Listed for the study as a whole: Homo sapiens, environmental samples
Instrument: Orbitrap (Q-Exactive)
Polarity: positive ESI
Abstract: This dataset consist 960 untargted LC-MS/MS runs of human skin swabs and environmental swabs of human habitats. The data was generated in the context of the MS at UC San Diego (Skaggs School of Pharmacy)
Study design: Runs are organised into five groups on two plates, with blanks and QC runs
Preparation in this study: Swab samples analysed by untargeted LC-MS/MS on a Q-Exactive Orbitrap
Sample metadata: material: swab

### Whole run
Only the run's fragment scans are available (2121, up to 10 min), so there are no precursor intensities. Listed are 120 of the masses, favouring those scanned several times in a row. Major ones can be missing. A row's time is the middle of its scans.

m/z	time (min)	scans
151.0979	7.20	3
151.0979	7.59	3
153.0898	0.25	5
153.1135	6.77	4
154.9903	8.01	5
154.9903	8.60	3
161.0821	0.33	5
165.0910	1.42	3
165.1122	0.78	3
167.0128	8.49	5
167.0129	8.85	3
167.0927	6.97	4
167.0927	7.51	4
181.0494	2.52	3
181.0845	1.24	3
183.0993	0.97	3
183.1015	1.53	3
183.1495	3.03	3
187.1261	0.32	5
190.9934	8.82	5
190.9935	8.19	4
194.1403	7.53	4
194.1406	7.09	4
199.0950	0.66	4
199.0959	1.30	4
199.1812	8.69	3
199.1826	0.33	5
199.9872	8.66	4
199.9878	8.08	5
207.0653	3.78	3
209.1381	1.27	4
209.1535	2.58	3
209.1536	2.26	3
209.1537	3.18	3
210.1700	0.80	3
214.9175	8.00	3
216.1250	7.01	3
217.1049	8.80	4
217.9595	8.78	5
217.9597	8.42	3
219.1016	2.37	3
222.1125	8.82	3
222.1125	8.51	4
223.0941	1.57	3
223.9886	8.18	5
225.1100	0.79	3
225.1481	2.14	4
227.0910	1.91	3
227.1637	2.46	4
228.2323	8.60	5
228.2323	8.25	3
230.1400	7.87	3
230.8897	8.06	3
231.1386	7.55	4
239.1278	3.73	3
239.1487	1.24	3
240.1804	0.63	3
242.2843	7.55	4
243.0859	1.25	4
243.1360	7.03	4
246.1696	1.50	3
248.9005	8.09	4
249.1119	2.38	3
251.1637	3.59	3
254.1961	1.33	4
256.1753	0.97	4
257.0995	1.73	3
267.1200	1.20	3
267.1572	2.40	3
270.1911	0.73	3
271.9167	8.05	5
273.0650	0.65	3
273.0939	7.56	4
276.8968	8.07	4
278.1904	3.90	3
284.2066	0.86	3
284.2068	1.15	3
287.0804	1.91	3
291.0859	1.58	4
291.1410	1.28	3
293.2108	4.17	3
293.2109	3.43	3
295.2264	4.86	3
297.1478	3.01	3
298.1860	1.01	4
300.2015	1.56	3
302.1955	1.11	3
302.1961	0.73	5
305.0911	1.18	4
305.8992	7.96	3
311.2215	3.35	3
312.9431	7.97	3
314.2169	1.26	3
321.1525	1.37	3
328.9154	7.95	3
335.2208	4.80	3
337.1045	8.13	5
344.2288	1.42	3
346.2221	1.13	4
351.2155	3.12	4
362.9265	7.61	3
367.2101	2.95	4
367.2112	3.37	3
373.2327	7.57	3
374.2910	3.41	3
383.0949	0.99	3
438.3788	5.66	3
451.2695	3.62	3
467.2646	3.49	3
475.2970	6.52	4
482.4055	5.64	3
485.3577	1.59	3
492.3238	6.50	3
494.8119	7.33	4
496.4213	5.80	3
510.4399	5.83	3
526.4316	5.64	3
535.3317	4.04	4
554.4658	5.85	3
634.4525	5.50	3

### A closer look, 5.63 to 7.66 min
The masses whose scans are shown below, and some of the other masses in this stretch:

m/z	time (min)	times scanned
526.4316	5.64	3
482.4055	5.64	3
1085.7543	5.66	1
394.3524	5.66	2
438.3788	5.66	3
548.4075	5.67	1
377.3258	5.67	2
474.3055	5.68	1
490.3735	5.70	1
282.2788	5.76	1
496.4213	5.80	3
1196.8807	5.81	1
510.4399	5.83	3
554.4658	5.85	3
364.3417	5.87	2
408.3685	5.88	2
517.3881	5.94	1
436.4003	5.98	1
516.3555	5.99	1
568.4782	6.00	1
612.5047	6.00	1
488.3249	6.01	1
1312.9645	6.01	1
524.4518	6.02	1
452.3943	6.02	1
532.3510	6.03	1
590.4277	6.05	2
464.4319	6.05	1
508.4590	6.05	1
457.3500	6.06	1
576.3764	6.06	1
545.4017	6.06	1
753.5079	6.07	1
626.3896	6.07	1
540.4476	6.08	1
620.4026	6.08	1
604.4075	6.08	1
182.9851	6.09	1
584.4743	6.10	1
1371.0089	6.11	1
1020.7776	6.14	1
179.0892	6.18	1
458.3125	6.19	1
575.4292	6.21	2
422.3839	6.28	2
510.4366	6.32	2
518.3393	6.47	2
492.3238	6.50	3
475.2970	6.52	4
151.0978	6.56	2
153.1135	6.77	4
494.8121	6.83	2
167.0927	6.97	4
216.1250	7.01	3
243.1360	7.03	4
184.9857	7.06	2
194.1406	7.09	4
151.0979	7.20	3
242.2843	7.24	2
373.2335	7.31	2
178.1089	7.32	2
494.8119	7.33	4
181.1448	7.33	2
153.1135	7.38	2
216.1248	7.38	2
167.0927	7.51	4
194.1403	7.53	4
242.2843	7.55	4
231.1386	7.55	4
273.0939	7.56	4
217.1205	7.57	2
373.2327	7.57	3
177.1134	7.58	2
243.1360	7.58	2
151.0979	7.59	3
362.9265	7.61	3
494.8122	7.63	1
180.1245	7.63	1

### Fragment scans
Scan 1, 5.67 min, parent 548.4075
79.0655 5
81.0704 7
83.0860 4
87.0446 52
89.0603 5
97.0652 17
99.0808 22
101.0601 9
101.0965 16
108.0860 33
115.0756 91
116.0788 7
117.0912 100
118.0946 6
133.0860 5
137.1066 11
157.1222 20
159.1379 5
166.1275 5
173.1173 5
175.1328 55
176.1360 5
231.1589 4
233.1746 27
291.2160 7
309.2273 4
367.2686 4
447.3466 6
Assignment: Tentative formulas, best first: C29H59NO6P+, score 0.59. Top candidate: [M+H]+ of C29H58NO6P. If C29H59NO6P+: assigned ions: 175.1328 C9H19O3+, 173.1173 C9H17O3+, 159.1379 C9H19O2+, 157.1222 C9H17O2+, 117.0912 C6H13O2+, 115.0756 C6H11O2+, 101.0965 C6H13O+, 101.0601 C5H9O2+, 99.0808 C6H11O+, 97.0652 C6H9O+, 87.0446 C4H7O2+, 81.0704 C6H9+. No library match.

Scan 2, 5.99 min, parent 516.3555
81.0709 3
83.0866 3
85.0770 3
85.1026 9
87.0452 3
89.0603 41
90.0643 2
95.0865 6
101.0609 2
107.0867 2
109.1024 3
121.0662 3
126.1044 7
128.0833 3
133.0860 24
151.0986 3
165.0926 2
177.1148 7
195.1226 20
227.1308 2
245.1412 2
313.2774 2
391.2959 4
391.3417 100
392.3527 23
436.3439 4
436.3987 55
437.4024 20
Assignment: Best ion formula, uncertain: C24H54NO8S+. The call may need more than this one scan.
Peak assignments:
m/z 391.3417 C22H47O5+
m/z 195.1226 C8H19O5+
m/z 95.0865 C7H11+
m/z 89.0603 C4H9O2+

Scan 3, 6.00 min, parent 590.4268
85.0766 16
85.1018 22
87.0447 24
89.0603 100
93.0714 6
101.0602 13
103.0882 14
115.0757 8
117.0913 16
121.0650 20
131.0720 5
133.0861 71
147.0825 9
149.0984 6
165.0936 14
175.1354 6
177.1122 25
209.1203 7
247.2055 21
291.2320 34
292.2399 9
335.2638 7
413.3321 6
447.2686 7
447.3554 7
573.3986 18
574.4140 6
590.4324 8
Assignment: [M+NH4]+ of C31H56O9; a weak lead is CCCCCCCCCc1ccc(OCCOCCOCCOCCOCCOCCOCCOCCO)cc1 or something close to it. Likely class: Phenol ethers.
Ranked candidates for C31H56O9 [M+NH4]+:
CCCCCCCCCc1ccc(OCCOCCOCCOCCOCCOCCOCCOCCO)cc1: 0.30
CCCCCCC(C)(C)c1ccc(OCCOCCOCCOCCOCCOCCOCCOCCO)cc1: 0.20
other: 0.50
Peak assignments:
m/z 590.4324 precursor
m/z 573.3986 C31H57O9+
m/z 291.2320 C19H31O2+
m/z 247.2055 C17H27O+
m/z 121.0650 C8H9O+
m/z 117.0913 C6H13O2+
m/z 115.0757 C6H11O2+
m/z 101.0602 C5H9O2+
m/z 87.0447 C4H7O2+
m/z 85.1018 C6H13+

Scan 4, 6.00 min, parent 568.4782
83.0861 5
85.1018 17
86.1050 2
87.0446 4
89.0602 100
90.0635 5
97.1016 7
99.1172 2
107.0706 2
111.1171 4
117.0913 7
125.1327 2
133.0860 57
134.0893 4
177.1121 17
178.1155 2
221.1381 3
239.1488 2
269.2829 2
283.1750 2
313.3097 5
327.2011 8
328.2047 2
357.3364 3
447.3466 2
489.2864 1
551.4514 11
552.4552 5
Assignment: [M+NH4]+ of C30H62O8; a weak lead is CCCCCCCCCCCCCCCCOCCOCCOCCOCCOCCOCCOCCO or something close to it. Likely class: Organooxygen compounds.
Peak assignments:
m/z 551.4514 C30H63O8+
m/z 327.2011 C14H31O8+
m/z 117.0913 C6H13O2+
m/z 97.1016 C7H13+
m/z 87.0446 C4H7O2+
m/z 85.1018 C6H13+
m/z 83.0861 C6H11+

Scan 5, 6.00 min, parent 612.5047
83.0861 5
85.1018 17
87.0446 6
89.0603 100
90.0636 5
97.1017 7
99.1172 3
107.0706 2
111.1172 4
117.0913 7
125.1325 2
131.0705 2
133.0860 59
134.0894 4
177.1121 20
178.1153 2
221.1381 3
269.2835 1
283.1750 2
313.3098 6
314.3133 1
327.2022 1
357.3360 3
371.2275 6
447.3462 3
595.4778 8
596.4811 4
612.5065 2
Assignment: [M+NH4]+ of C32H66O9; a weak lead is CCCCCCCCCCCCCCCCOCCOCCOCCOCCOCCOCCOCCOCCO or something close to it.
Peak assignments:
m/z 612.5065 precursor
m/z 595.4778 C32H67O9+
m/z 371.2275 C16H35O9+
m/z 313.3098 C20H41O2+
m/z 117.0913 C6H13O2+
m/z 97.1017 C7H13+
m/z 87.0446 C4H7O2+
m/z 85.1018 C6H13+
m/z 83.0861 C6H11+

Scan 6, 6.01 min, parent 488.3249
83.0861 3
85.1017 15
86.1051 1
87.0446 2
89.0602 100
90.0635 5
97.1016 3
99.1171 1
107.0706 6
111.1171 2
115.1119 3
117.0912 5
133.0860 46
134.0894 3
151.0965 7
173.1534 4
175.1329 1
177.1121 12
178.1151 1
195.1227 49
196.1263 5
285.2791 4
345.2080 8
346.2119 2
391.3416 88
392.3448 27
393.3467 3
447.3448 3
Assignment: [M+NH4]+ of C22H46O8S; probably CCCCCCCCCCCCCCOCCOCCOCCOCCOS(=O)(=O)O or a near isomer. Likely class: Organic sulfuric acids and derivatives.
Peak assignments:
m/z 391.3416 C22H47O5+
m/z 195.1227 C8H19O5+
m/z 177.1121 C8H17O4+
m/z 151.0965 C6H15O4+
m/z 117.0912 C6H13O2+
m/z 107.0706 C4H11O3+
m/z 89.0602 C4H9O2+
m/z 85.1017 C6H13+

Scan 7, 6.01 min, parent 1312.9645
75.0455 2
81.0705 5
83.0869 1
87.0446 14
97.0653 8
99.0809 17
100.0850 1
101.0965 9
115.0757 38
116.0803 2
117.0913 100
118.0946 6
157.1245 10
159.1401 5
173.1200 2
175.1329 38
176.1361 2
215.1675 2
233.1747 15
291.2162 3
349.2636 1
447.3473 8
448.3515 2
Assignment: [M+NH4]+ of C66H134O23; best candidate, uncertain: CC(O)COC(C)COC(C)COC(C)COC(C)COC(C)COC(C)COC(C)COC(C)COC(C)COC(C)COC(C)COC(C)COC(C)COC(C)COC(C)COC(C)COC(C)COC(C)COC(C)COC(C)COC(C)CO.
Ranked candidates for C66H134O23 [M+NH4]+:
CC(O)COC(C)COC(C)COC(C)COC(C)COC(C)COC(C)COC(C)COC(C)COC(C)COC(C)COC(C)COC(C)COC(C)COC(C)COC(C)COC(C)COC(C)COC(C)COC(C)COC(C)COC(C)CO: 0.64
other: 0.36
Peak assignments:
m/z 447.3473 C28H47O4+
m/z 233.1747 C12H25O4+
m/z 175.1329 C9H19O3+
m/z 117.0913 C6H13O2+
m/z 115.0757 C6H11O2+
m/z 101.0965 C6H13O+
m/z 99.0809 C6H11O+
m/z 97.0653 C6H9O+
m/z 87.0446 C4H7O2+
m/z 81.0705 C6H9+

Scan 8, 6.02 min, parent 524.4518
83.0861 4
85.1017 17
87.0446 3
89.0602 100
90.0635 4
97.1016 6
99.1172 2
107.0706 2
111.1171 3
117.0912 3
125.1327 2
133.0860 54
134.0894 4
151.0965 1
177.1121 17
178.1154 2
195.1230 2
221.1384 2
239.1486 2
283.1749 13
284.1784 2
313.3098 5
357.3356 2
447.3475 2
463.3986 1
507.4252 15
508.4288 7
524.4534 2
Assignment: [M+NH4]+ of C28H58O7; a weak lead is CCCCCCCCCCCCCCCCOCCOCCOCCOCCOCCOCCO or something close to it. Likely class: Organooxygen compounds.
Peak assignments:
m/z 524.4534 precursor
m/z 507.4252 C28H59O7+
m/z 283.1749 C12H27O7+
m/z 97.1016 C7H13+
m/z 85.1017 C6H13+
m/z 83.0861 C6H11+

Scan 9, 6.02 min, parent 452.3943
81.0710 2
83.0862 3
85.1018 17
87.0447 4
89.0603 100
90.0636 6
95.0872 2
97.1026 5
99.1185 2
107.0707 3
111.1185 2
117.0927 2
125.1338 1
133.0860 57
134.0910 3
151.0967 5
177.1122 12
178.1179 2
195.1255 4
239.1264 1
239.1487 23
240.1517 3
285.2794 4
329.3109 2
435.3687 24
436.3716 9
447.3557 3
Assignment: [M+NH4]+ of C24H50O6; a weak lead is CCCCCCCCCCCCCCOCCOCCOCCOCCOCCO or something close to it. Likely class: Organooxygen compounds.
Peak assignments:
m/z 435.3687 C24H51O6+
m/z 239.1487 C10H23O6+
m/z 151.0967 C6H15O4+
m/z 85.1018 C6H13+

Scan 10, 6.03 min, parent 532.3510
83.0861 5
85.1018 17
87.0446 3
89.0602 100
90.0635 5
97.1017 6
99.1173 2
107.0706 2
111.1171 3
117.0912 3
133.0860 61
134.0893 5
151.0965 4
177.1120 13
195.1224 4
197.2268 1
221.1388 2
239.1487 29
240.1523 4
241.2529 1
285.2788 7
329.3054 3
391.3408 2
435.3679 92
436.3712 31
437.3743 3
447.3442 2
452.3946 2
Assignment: [M+NH4]+ of C24H50O9S; a weak lead is CCCCCCCCCCCCCCOCCOCCOCCOCCOCCOS(=O)(=O)O or something close to it. Likely class: Organic sulfuric acids and derivatives.
Peak assignments:
m/z 435.3679 C24H51O6+
m/z 285.2788 C18H37O2+
m/z 239.1487 C10H23O6+
m/z 177.1120 C8H17O4+
m/z 151.0965 C6H15O4+
m/z 97.1017 C7H13+
m/z 89.0602 C4H9O2+
m/z 85.1018 C6H13+
m/z 83.0861 C6H11+

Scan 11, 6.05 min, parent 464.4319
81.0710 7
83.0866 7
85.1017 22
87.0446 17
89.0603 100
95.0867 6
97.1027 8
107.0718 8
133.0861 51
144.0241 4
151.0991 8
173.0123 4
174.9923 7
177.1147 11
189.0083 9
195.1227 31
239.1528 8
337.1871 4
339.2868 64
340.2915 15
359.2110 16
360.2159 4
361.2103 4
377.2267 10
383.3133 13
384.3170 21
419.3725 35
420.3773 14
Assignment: By mass alone: 89.0603 C4H9O2+, 87.0446 C4H7O2+, 85.1017 C6H13+. Formula: undetermined. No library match.

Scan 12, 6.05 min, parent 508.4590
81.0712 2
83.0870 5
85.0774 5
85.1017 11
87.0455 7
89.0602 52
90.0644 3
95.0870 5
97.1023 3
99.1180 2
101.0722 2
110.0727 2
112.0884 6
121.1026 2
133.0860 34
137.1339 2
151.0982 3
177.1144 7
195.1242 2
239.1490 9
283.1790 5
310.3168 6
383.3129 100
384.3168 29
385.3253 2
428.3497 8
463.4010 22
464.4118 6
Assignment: Best ion formula, uncertain: C28H62NO6+. A better scan would help confirm this.

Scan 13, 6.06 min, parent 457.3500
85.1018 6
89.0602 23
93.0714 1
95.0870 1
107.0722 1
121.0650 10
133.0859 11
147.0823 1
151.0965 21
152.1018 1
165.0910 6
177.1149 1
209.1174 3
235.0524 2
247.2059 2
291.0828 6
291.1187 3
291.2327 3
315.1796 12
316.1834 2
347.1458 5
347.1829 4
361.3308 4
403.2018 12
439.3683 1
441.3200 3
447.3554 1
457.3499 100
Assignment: Elutes with scan 9, and the two masses fit one molecule, C24H50O6, as [M+NH4]+ there and [M+Na]+ here. [M+Na]+ of C24H50O6; a weak lead is CCCCCCCCCCCCCCOCCOCCOCCOCCOCCO or something close to it. Likely class: Organooxygen compounds. This ion alone may not settle the call.
Peak assignments:
m/z 457.3499 precursor
m/z 441.3200 C23H46NaO6+
m/z 361.3308 C21H45O4+
m/z 315.1796 C14H28NaO6+
m/z 247.2059 C17H27O+
m/z 165.0910 C10H13O2+
m/z 151.0965 C6H15O4+
m/z 121.0650 C8H9O+
m/z 85.1018 C6H13+

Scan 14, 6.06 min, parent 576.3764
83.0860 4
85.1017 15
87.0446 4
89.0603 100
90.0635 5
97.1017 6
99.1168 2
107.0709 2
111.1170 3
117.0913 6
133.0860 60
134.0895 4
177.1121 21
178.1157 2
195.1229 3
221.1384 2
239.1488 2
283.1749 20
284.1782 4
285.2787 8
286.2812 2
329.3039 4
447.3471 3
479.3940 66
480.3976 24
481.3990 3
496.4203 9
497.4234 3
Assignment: [M+NH4]+ of C26H54O10S; a weak lead is CCCCCCCCCCCCCCOCCOCCOCCOCCOCCOCCOS(=O)(=O)O or something close to it. Likely class: Organic sulfuric acids and derivatives.
Peak assignments:
m/z 479.3940 C26H55O7+
m/z 285.2787 C18H37O2+
m/z 283.1749 C12H27O7+
m/z 177.1121 C8H17O4+
m/z 117.0913 C6H13O2+
m/z 97.1017 C7H13+
m/z 89.0603 C4H9O2+
m/z 85.1017 C6H13+

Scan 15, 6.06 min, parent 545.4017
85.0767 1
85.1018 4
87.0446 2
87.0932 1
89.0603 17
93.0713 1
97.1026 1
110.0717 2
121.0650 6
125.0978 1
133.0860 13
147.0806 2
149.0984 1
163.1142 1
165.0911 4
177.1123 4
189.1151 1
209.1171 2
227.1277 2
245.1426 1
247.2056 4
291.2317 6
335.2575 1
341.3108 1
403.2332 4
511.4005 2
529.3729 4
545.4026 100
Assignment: Best ion formula, uncertain: C28H58NaO8+. This ion alone may not settle the call.
Peak assignments:
m/z 545.4026 precursor
m/z 529.3729 C27H54NaO8+
m/z 291.2317 C19H31O2+
m/z 247.2056 C17H27O+
m/z 227.1277 C12H19O4+
m/z 209.1171 C12H17O3+
m/z 165.0911 C10H13O2+
m/z 147.0806 C10H11O+
m/z 121.0650 C8H9O+
m/z 87.0446 C4H7O2+
m/z 85.1018 C6H13+

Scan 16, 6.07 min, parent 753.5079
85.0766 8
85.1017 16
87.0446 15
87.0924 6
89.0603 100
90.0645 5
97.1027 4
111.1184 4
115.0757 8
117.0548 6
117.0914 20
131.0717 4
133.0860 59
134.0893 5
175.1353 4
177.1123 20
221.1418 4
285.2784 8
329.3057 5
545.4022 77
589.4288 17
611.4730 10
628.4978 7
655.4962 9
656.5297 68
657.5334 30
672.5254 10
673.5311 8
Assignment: By mass alone: 117.0914 C6H13O2+, 117.0548 C5H9O3+, 115.0757 C6H11O2+, 89.0603 C4H9O2+, 87.0924 C4H11N2+, 87.0446 C4H7O2+, 85.1017 C6H13+, 85.0766 C4H9N2+. Formula: undetermined. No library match.

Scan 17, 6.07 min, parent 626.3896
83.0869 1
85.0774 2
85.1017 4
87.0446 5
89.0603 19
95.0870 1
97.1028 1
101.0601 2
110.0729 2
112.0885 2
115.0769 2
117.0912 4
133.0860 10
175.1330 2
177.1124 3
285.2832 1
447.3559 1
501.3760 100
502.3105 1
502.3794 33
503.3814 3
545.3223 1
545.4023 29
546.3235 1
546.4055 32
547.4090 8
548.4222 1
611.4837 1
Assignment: By mass alone: 89.0603 C4H9O2+. Formula: undetermined. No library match.

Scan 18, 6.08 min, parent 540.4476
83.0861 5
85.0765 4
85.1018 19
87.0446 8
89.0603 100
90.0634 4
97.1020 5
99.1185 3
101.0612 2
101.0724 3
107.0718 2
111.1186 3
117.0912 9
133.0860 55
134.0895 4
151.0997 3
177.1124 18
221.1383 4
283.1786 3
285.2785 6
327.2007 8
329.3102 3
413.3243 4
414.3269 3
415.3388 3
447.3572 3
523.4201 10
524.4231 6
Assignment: [M+NH4]+ of C28H58O8; a weak lead is CCCCCCCCCCCCCCOCCOCCOCCOCCOCCOCCOCCO or something close to it.
Peak assignments:
m/z 523.4201 C28H59O8+
m/z 327.2007 C14H31O8+
m/z 285.2785 C18H37O2+
m/z 117.0912 C6H13O2+
m/z 97.1020 C7H13+
m/z 87.0446 C4H7O2+
m/z 85.1018 C6H13+
m/z 83.0861 C6H11+

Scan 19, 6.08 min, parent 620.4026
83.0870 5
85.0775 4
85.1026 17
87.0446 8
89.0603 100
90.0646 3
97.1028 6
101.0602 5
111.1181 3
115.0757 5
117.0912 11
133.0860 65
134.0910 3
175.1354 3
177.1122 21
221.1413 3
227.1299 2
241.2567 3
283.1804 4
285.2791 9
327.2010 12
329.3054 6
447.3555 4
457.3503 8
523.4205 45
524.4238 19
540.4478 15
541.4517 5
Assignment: [M+NH4]+ of C28H58O11S; probably CCCCCCCCCCCCCCOCCOCCOCCOCCOCCOCCOCCOS(=O)(=O)O or a near isomer. Likely class: Organic sulfuric acids and derivatives.
Peak assignments:
m/z 523.4205 C28H59O8+
m/z 329.3054 C20H41O3+
m/z 327.2010 C14H31O8+
m/z 285.2791 C18H37O2+
m/z 177.1122 C8H17O4+
m/z 117.0912 C6H13O2+
m/z 115.0757 C6H11O2+
m/z 101.0602 C5H9O2+
m/z 89.0603 C4H9O2+
m/z 87.0446 C4H7O2+

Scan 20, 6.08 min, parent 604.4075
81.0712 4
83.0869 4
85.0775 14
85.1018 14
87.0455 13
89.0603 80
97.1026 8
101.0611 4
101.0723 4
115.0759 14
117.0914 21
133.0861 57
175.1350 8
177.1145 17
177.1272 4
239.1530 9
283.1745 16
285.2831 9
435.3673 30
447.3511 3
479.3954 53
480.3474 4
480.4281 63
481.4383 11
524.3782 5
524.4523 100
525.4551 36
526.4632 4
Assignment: Losses from the precursor: SO3 to 524.4523. By mass alone: 117.0914 C6H13O2+, 115.0759 C6H11O2+, 89.0603 C4H9O2+, 85.1018 C6H13+. Formula: undetermined. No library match.

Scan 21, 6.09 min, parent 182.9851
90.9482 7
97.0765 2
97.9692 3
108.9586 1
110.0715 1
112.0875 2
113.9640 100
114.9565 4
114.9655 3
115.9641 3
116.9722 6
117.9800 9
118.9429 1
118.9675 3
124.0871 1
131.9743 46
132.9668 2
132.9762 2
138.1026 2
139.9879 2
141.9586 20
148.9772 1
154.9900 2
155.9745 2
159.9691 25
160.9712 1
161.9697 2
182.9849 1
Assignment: Likely inorganic or metal-containing ion.

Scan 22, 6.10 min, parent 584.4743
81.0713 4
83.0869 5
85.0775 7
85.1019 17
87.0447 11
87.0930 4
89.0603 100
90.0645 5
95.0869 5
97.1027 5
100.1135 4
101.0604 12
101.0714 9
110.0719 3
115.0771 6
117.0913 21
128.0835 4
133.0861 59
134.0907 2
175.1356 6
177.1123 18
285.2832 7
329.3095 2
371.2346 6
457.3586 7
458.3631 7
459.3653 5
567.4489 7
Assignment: [M+NH4]+ of C30H62O9; a weak lead is CCCCCCCCCCCCCCOCCOCCOCCOCCOCCOCCOCCOCCO or something close to it. Likely class: Organooxygen compounds.
Peak assignments:
m/z 567.4489 C30H63O9+
m/z 177.1123 C8H17O4+
m/z 117.0913 C6H13O2+
m/z 101.0604 C5H9O2+
m/z 89.0603 C4H9O2+
m/z 87.0447 C4H7O2+
m/z 85.1019 C6H13+

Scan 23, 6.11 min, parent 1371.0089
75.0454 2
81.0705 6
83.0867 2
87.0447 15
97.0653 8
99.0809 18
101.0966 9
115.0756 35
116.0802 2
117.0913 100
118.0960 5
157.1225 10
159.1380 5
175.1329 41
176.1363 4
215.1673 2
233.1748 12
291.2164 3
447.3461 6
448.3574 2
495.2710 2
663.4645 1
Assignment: [M+NH4]+ of C69H140O24, probably CC(O)COC(C)COC(C)COC(C)COC(C)COC(C)COC(C)COC(C)COC(C)COC(C)COC(C)COC(C)COC(C)COC(C)COC(C)COC(C)COC(C)COC(C)COC(C)COC(C)COC(C)COC(C)COC(C)CO.
Ranked candidates for C69H140O24 [M+NH4]+:
CC(O)COC(C)COC(C)COC(C)COC(C)COC(C)COC(C)COC(C)COC(C)COC(C)COC(C)COC(C)COC(C)COC(C)COC(C)COC(C)COC(C)COC(C)COC(C)COC(C)COC(C)COC(C)COC(C)CO: 0.72
other: 0.28
Peak assignments:
m/z 447.3461 C28H47O4+
m/z 233.1748 C12H25O4+
m/z 175.1329 C9H19O3+
m/z 159.1380 C9H19O2+
m/z 157.1225 C9H17O2+
m/z 117.0913 C6H13O2+
m/z 115.0756 C6H11O2+
m/z 101.0966 C6H13O+
m/z 99.0809 C6H11O+
m/z 97.0653 C6H9O+
m/z 87.0447 C4H7O2+
m/z 81.0705 C6H9+

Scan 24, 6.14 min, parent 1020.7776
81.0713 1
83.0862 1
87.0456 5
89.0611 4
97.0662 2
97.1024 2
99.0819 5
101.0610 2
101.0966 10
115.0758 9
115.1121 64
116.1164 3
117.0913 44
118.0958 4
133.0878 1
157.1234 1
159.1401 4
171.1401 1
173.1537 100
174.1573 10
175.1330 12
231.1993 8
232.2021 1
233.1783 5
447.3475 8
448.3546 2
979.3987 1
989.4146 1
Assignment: Best ion formula, uncertain: C52H110NO17+.
Ranked candidates for C52H106O17 [M+NH4]+:
CCCCOCC(C)OCC(C)OCC(C)OCC(C)OCC(C)OCC(C)OCC(C)OCC(C)OCC(C)OCC(C)OCC(C)OCC(C)OCC(C)OCC(C)OCC(C)OCC(C)O: 0.48
other: 0.52
Peak assignments:
m/z 447.3475 C28H47O4+
m/z 175.1330 C9H19O3+
m/z 173.1537 C10H21O2+
m/z 117.0913 C6H13O2+
m/z 115.1121 C7H15O+
m/z 115.0758 C6H11O2+
m/z 101.0966 C6H13O+

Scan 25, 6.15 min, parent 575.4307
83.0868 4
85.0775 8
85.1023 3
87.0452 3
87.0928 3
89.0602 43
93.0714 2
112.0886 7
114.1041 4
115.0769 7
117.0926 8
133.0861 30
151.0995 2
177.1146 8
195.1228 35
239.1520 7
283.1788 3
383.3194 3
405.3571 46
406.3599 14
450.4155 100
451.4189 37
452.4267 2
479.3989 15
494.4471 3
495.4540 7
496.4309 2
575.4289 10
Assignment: By mass alone: 89.0602 C4H9O2+. Formula: undetermined. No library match.

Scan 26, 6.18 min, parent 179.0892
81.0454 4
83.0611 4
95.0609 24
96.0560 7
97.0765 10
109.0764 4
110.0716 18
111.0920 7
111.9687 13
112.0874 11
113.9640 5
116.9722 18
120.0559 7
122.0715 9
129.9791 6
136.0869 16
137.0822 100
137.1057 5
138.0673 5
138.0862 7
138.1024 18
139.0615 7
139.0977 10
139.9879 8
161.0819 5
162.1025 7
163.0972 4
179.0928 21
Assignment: By mass alone: 139.0977 C6H11N4+, 111.0920 C6H11N2+, 110.0716 C5H8N3+, 97.0765 C5H9N2+, 95.0609 C5H7N2+. Formula: undetermined. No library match.

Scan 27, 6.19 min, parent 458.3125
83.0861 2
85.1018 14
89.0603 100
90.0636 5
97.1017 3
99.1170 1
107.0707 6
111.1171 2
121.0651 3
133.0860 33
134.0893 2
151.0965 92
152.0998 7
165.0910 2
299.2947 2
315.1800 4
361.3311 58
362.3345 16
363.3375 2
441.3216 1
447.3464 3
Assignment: [M+NH4]+ of C21H44O7S; probably 2-[2-(2-pentadecoxyethoxy)ethoxy]ethyl hydrogen sulfate, CCCCCCCCCCCCCCCOCCOCCOCCOS(=O)(=O)O or a near isomer.
Peak assignments:
m/z 361.3311 C21H45O4+
m/z 151.0965 C6H15O4+
m/z 107.0707 C4H11O3+
m/z 89.0603 C4H9O2+
m/z 85.1018 C6H13+

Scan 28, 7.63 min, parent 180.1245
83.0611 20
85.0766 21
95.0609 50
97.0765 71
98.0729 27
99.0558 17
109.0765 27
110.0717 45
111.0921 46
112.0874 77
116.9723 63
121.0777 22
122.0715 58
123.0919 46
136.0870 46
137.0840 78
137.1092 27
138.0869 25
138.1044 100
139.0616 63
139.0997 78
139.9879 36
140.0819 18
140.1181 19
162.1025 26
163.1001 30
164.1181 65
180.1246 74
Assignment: Ion formula C8H14N5+; adduct and structure open. Much of the strong signal is not assigned to this ion.

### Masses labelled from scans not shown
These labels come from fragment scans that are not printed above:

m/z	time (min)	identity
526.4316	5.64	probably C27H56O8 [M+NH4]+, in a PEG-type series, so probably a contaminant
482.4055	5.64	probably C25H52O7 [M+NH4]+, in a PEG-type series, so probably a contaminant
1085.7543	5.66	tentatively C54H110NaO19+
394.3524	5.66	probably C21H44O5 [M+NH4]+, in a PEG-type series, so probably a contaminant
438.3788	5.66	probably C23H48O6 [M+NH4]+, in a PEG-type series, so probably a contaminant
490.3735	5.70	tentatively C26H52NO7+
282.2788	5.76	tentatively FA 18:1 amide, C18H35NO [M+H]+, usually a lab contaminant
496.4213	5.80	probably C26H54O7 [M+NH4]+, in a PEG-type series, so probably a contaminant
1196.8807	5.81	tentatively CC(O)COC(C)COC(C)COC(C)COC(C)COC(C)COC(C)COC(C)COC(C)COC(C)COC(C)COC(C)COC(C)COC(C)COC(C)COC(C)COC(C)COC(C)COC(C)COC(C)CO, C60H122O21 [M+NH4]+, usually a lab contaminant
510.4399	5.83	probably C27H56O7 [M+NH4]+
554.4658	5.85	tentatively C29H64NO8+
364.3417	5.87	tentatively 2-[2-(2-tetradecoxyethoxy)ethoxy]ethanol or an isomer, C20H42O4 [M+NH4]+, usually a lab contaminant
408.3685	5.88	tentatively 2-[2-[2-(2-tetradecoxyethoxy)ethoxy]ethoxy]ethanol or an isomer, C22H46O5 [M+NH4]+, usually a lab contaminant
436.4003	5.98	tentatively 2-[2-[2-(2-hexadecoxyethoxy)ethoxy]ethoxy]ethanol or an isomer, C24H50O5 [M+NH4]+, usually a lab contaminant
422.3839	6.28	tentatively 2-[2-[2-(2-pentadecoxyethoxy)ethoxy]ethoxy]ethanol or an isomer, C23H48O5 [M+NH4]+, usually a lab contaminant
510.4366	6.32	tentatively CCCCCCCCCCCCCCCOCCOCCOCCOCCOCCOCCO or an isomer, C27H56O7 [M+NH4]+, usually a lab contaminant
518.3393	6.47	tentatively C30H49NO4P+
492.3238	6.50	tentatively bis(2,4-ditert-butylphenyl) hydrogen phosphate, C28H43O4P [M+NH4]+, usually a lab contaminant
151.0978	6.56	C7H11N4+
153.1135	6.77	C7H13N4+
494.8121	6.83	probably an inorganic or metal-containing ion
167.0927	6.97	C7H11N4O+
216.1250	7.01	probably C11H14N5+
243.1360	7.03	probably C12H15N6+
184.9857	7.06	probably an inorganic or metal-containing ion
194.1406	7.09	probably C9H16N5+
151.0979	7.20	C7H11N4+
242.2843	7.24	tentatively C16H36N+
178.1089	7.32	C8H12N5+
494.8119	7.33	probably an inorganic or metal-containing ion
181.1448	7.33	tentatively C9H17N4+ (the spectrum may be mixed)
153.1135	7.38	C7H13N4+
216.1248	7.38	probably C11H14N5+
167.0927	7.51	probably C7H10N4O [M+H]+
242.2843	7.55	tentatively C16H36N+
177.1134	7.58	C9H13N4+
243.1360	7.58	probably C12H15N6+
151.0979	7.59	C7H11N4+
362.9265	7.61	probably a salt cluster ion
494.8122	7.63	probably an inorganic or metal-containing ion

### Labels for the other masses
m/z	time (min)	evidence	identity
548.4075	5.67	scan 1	no label
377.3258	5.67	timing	probably [M+H]+ of the molecule that gives 394.3524 (C21H44O5), in a PEG-type series, so probably a contaminant
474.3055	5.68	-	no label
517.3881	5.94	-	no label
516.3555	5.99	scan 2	tentatively C24H54NO8S+
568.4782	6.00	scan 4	tentatively CCCCCCCCCCCCCCCCOCCOCCOCCOCCOCCOCCOCCO or an isomer, C30H62O8 [M+NH4]+, usually a lab contaminant
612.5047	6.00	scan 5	tentatively CCCCCCCCCCCCCCCCOCCOCCOCCOCCOCCOCCOCCOCCO or an isomer, C32H66O9 [M+NH4]+, usually a lab contaminant
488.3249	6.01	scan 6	likely CCCCCCCCCCCCCCOCCOCCOCCOCCOS(=O)(=O)O or an isomer, C22H46O8S [M+NH4]+, usually a lab contaminant
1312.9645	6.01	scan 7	tentatively CC(O)COC(C)COC(C)COC(C)COC(C)COC(C)COC(C)COC(C)COC(C)COC(C)COC(C)COC(C)COC(C)COC(C)COC(C)COC(C)COC(C)COC(C)COC(C)COC(C)COC(C)COC(C)CO, C66H134O23 [M+NH4]+, usually a lab contaminant
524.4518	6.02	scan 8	tentatively CCCCCCCCCCCCCCCCOCCOCCOCCOCCOCCOCCO or an isomer, C28H58O7 [M+NH4]+, usually a lab contaminant
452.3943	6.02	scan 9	tentatively CCCCCCCCCCCCCCOCCOCCOCCOCCOCCO or an isomer, C24H50O6 [M+NH4]+, usually a lab contaminant
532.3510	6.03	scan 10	tentatively CCCCCCCCCCCCCCOCCOCCOCCOCCOCCOS(=O)(=O)O or an isomer, C24H50O9S [M+NH4]+, usually a lab contaminant
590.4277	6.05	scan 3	tentatively CCCCCCCCCc1ccc(OCCOCCOCCOCCOCCOCCOCCOCCO)cc1 or an isomer, C31H56O9 [M+NH4]+, usually a lab contaminant
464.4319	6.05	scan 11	no label
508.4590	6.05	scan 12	tentatively C28H62NO6+
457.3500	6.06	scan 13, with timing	probably [M+Na]+ of the molecule that gives 452.3943 (tentatively CCCCCCCCCCCCCCOCCOCCOCCOCCOCCO or an isomer), usually a lab contaminant
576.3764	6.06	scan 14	tentatively CCCCCCCCCCCCCCOCCOCCOCCOCCOCCOCCOS(=O)(=O)O or an isomer, C26H54O10S [M+NH4]+, usually a lab contaminant
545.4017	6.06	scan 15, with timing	probably [M+Na]+ of the molecule that gives 540.4476 (tentatively CCCCCCCCCCCCCCOCCOCCOCCOCCOCCOCCOCCO or an isomer), usually a lab contaminant
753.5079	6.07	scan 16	no label
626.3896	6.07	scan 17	no label
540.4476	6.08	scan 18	tentatively CCCCCCCCCCCCCCOCCOCCOCCOCCOCCOCCOCCO or an isomer, C28H58O8 [M+NH4]+, usually a lab contaminant
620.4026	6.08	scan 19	likely CCCCCCCCCCCCCCOCCOCCOCCOCCOCCOCCOCCOS(=O)(=O)O or an isomer, C28H58O11S [M+NH4]+, usually a lab contaminant
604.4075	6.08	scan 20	no label
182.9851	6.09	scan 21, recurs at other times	probably an inorganic or metal-containing ion (perhaps background, or a peak's tail)
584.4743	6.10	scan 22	tentatively CCCCCCCCCCCCCCOCCOCCOCCOCCOCCOCCOCCOCCO or an isomer, C30H62O9 [M+NH4]+, usually a lab contaminant
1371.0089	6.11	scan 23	likely CC(O)COC(C)COC(C)COC(C)COC(C)COC(C)COC(C)COC(C)COC(C)COC(C)COC(C)COC(C)COC(C)COC(C)COC(C)COC(C)COC(C)COC(C)COC(C)COC(C)COC(C)COC(C)COC(C)CO, C69H140O24 [M+NH4]+, usually a lab contaminant
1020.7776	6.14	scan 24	tentatively C52H110NO17+
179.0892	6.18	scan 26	no label
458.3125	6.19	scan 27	likely 2-[2-(2-pentadecoxyethoxy)ethoxy]ethyl hydrogen sulfate or an isomer, C21H44O7S [M+NH4]+, usually a lab contaminant
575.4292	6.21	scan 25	no label
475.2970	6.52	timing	probably [M+H]+ of the molecule that gives 492.3238 (C28H43O4P), usually a lab contaminant
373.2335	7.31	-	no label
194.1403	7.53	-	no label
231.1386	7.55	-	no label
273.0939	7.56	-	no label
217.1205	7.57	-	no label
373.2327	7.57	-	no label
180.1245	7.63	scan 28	probably C8H14N5+ (the spectrum may be mixed)

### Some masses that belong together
- At 5.66 min, 2 masses probably come from one molecule, C21H44O5, in a PEG-type series, so probably a contaminant: 394.3524 [M+NH4]+ and 377.3258 [M+H]+.
- At 6.02 min, 2 masses probably come from one molecule, tentatively CCCCCCCCCCCCCCOCCOCCOCCOCCOCCO or an isomer (C24H50O6), usually a lab contaminant: 452.3943 [M+NH4]+ and 457.3500 [M+Na]+.
- At 6.08 min, 2 masses probably come from one molecule, tentatively CCCCCCCCCCCCCCOCCOCCOCCOCCOCCOCCOCCO or an isomer (C28H58O8), usually a lab contaminant: 540.4476 [M+NH4]+ and 545.4017 [M+Na]+.
- At 6.50 min, 2 masses probably come from one molecule, tentatively bis(2,4-ditert-butylphenyl) hydrogen phosphate (C28H43O4P), usually a lab contaminant: 492.3238 [M+NH4]+ and 475.2970 [M+H]+.